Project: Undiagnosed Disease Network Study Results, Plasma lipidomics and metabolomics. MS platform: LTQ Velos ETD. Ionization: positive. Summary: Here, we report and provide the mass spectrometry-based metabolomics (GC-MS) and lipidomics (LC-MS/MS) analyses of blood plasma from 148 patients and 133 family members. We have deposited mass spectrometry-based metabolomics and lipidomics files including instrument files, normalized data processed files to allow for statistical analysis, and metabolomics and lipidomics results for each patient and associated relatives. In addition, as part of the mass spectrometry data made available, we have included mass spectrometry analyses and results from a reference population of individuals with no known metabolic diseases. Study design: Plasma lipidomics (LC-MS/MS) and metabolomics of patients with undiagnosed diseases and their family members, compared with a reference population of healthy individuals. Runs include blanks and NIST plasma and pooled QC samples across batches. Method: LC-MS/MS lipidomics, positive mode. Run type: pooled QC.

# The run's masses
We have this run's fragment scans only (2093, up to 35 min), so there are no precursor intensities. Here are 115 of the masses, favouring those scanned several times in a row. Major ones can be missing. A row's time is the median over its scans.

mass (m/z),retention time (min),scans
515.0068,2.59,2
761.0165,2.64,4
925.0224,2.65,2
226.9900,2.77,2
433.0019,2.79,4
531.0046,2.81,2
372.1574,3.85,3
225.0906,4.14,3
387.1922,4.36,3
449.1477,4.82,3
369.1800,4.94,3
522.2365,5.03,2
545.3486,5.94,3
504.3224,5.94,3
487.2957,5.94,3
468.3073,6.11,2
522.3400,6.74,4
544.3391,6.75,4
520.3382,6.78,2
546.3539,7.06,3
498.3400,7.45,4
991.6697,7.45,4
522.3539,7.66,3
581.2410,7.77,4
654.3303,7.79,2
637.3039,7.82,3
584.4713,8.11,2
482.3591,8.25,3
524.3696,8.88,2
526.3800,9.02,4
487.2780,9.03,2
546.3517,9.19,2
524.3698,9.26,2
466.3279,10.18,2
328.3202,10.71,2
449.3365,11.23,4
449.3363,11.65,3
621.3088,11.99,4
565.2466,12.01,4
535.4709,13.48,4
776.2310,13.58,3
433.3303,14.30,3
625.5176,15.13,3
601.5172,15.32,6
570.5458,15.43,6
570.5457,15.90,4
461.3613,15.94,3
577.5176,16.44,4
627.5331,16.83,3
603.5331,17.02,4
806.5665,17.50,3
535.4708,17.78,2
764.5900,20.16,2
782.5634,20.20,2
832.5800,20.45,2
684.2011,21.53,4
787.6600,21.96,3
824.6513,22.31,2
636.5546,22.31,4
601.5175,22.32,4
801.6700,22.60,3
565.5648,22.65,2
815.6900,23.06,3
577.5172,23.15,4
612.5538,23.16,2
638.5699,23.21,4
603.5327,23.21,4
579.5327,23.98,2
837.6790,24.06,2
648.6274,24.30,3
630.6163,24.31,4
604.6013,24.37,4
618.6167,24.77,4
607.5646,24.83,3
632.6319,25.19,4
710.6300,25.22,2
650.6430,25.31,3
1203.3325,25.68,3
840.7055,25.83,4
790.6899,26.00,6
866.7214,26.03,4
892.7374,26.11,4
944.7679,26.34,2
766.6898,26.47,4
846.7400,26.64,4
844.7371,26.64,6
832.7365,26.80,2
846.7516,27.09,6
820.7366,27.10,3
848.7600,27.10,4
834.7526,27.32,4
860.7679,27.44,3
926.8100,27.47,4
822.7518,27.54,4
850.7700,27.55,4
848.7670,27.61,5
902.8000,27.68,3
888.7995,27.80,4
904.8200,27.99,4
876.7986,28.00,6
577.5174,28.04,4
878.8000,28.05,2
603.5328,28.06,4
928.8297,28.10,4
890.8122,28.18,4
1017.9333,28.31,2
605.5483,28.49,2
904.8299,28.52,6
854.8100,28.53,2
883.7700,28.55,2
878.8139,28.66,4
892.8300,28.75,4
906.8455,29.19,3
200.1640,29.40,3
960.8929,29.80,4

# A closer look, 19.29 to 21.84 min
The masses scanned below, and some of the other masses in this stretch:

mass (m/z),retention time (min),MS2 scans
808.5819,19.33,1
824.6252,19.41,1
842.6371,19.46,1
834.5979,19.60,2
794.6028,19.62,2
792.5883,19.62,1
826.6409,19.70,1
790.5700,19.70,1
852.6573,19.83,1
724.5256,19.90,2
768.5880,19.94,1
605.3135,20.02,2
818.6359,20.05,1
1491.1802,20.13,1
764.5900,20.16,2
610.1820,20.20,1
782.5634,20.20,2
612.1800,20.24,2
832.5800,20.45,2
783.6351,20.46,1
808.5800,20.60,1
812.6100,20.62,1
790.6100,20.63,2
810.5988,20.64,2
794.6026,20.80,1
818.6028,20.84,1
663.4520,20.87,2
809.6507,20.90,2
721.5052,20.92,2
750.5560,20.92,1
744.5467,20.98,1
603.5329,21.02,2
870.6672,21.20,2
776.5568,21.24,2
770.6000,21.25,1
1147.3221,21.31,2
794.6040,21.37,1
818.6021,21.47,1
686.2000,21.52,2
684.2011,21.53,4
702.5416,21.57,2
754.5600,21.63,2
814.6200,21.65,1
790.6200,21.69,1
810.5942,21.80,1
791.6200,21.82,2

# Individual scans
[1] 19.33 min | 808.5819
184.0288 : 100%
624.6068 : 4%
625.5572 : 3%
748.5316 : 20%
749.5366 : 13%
A weak lead: PC 38:5, C46H82NO8P, [M+H]+.
Peak assignments: 184.0288 = C8H9O3P+• | 749.5366 = C43H76NO7P+•

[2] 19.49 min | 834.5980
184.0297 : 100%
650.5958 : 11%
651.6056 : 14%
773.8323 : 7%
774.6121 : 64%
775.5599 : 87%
Ion formula probably C48H85NO8P+. A better scan would help confirm this.

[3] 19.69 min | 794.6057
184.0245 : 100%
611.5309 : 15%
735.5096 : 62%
Ion formula probably C46H85NO7P+.

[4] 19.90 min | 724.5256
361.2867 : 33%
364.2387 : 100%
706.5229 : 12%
Ion formula probably C41H75NO7P+. A better scan would help confirm this.
Peak assignments: 361.2867 = C20H42O3P+

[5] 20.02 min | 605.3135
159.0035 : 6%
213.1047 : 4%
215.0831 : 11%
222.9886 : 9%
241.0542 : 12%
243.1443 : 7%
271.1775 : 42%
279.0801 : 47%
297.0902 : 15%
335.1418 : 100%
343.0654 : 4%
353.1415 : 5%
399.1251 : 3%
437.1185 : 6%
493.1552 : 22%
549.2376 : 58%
Ion formula C33H51O6P2+; adduct and structure open. A better scan would help confirm this.

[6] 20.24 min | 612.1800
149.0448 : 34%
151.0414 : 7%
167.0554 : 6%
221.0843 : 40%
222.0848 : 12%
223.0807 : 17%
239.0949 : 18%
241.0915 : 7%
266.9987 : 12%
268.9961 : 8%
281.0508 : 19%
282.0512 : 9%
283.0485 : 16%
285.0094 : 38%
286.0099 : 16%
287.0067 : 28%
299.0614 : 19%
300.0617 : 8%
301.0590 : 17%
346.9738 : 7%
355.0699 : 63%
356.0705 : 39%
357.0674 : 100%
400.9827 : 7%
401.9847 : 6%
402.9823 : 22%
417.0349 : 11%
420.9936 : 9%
Small ions: 149.0448 C5H9O5+. No formula scored well. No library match.

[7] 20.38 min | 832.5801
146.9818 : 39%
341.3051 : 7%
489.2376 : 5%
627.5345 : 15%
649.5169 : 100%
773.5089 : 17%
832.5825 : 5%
A weak lead: PC 38:4, C46H84NO8P, [M+Na]+.
Peak assignments: 146.9818 = C2H5NaO4P+ | 341.3051 = C21H41O3+ | 489.2376 = C25H39NaO6P+ | 627.5345 = C41H71O4+ | 773.5089 = C43H75NaO8P+ | 832.5825 = C46H84NNaO8P+ (precursor)

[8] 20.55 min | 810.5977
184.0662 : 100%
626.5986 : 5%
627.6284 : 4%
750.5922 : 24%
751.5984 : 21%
Ion formula probably C46H85NO8P+.

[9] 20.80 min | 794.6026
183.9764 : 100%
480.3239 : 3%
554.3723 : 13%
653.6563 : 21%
A weak lead: PC 38:3, C46H86NO8P, [M+H-H2O]+.
Peak assignments: 554.3723 = C31H55O6P+•

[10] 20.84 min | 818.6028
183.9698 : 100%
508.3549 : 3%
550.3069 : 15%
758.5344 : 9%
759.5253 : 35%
Ion formula probably C46H86NNaO7P+. This ion alone may not settle the call.

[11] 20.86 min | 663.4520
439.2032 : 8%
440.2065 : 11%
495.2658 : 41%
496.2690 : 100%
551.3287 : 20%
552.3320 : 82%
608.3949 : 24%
Likely Tris(2,4-di-tert-butylphenyl)phosphate, CC(C)(C)c1ccc(OP(=O)(Oc2ccc(C(C)(C)C)cc2C(C)(C)C)Oc2ccc(C(C)(C)C)cc2C(C)(C)C)c(C(C)(C)C)c1 (C42H63O4P, [M+H]+).

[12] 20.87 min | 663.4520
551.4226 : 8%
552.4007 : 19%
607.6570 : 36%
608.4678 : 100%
Ion formula C42H64O4P+; adduct and structure open. A better scan would help confirm this. Much of the strong signal is not assigned to this ion.

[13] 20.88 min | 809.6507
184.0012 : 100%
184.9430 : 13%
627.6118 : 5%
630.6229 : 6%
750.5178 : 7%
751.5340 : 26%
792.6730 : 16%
A weak lead: SM 42:4;O2, C47H89N2O6P, [M+H]+. A better scan would help confirm this.
Peak assignments: 184.0012 = C3H7NO6P+

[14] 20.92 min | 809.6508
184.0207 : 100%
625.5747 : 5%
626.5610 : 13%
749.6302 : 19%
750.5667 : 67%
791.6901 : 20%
Ion formula probably C47H90N2O6P+. A better scan would help confirm this. Much of the strong signal is not assigned to this ion.

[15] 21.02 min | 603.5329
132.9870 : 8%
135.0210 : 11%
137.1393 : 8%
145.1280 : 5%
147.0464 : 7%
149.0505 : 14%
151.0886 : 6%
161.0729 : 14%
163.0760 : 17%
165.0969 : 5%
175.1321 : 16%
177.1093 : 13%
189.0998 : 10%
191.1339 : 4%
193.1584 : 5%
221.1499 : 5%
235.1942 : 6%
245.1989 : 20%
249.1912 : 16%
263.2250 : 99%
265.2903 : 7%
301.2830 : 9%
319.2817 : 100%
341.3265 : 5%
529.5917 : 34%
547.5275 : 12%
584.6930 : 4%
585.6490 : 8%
Ion formula probably C39H71O4+.

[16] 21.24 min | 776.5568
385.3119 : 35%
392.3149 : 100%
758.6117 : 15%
Ion formula probably C45H79NO7P+. Class: Glycerophospholipids. A better scan would help confirm this.
Peak assignments: 392.3149 = C24H42NO3+

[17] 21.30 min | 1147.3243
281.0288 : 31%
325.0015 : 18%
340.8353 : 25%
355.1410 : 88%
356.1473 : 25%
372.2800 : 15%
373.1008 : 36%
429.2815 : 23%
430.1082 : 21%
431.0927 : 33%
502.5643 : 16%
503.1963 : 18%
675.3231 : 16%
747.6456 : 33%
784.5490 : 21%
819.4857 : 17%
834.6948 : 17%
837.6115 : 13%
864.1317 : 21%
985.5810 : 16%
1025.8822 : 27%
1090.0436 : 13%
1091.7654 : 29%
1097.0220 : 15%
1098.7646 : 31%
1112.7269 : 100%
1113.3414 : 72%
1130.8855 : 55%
Ion formula probably C54H60NaO26+. Much of the strong signal is not assigned to this ion.

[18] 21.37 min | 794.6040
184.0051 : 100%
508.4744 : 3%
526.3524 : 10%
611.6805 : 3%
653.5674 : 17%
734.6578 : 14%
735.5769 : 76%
Ion formula probably C46H85NO7P+. Much of the strong signal is not assigned to this ion.

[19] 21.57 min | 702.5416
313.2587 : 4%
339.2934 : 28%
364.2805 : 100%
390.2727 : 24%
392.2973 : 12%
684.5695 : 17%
Ion formula C39H77NO7P+; adduct and structure open. A better scan would help confirm this.

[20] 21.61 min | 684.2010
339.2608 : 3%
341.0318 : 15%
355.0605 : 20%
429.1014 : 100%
Likely siloxane background ion. A better scan would help confirm this.

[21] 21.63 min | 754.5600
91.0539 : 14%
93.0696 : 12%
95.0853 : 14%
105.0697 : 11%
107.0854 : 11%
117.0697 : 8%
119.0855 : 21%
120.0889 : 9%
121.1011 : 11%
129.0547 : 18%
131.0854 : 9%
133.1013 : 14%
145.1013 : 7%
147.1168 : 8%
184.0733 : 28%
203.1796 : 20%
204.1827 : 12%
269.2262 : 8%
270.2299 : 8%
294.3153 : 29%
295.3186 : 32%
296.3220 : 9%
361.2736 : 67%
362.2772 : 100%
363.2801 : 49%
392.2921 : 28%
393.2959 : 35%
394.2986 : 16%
Small ions: 147.1168 C11H15+, 145.1013 C11H13+, 133.1013 C10H13+, 131.0854 C10H11+, 129.0547 C6H9O3+, 121.1011 C9H13+, 119.0855 C9H11+, 117.0697 C9H9+, 107.0854 C8H11+, 105.0697 C8H9+, 95.0853 C7H11+, 93.0696 C7H9+, 91.0539 C7H7+. No formula scored well. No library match.

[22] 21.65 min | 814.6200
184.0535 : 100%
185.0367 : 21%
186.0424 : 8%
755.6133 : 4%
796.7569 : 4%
Ion formula probably C46H87NO8P+. What was isolated is the M+2 isotope of that ion.

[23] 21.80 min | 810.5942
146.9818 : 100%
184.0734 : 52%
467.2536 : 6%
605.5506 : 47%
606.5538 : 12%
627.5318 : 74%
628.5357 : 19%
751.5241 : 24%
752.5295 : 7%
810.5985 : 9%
Ion formula C44H86NNaO8P+; adduct and structure open. A better scan would help confirm this.
Peak assignments: 146.9818 = C2H5NaO4P+ | 467.2536 = C23H41NaO6P+ | 605.5506 = C39H73O4+ | 627.5318 = C39H72NaO4+ | 751.5241 = C41H77NaO8P+ | 810.5985 = C44H86NNaO8P+ (precursor)

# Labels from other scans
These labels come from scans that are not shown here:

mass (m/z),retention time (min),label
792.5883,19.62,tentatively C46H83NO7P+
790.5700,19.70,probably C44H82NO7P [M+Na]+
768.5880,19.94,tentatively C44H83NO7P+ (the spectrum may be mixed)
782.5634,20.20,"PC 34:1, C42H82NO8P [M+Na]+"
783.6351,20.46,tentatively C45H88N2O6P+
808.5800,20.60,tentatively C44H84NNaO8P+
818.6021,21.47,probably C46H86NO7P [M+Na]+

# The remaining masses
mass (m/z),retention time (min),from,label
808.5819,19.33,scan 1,"tentatively PC 38:5, C46H82NO8P [M+H]+"
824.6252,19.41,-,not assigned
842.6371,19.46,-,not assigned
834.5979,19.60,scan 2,tentatively C48H85NO8P+
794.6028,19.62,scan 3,tentatively C46H85NO7P+
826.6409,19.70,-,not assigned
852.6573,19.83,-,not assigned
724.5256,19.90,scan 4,tentatively C41H75NO7P+
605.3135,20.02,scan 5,probably C33H51O6P2+
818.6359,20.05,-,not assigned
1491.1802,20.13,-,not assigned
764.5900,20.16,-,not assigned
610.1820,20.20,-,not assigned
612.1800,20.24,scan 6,not assigned
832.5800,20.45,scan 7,"tentatively PC 38:4, C46H84NO8P [M+Na]+"
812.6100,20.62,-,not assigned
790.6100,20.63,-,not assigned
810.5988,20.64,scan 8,tentatively C46H85NO8P+
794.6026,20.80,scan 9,"tentatively PC 38:3, C46H86NO8P [M+H-H2O]+"
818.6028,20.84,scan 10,tentatively C46H86NNaO7P+
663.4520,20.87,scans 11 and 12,"likely Tris(2,4-di-tert-butylphenyl)phosphate, C42H63O4P [M+H]+, usually a lab contaminant"
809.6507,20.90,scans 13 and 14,"tentatively SM 42:4;O2, C47H89N2O6P [M+H]+"
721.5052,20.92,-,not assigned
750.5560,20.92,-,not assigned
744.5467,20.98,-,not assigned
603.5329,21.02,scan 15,tentatively C39H71O4+
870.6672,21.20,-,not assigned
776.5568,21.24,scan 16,tentatively C45H79NO7P+
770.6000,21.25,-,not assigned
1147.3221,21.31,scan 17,tentatively C54H60NaO26+ (the spectrum may be mixed)
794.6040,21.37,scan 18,tentatively C46H85NO7P+ (the spectrum may be mixed)
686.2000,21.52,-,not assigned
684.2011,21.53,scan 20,probably a siloxane background ion
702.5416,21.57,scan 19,probably C39H77NO7P+
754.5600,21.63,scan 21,not assigned
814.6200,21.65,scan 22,perhaps an isotope peak of C46H87NO8P+
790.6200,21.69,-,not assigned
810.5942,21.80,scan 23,probably C44H86NNaO8P+
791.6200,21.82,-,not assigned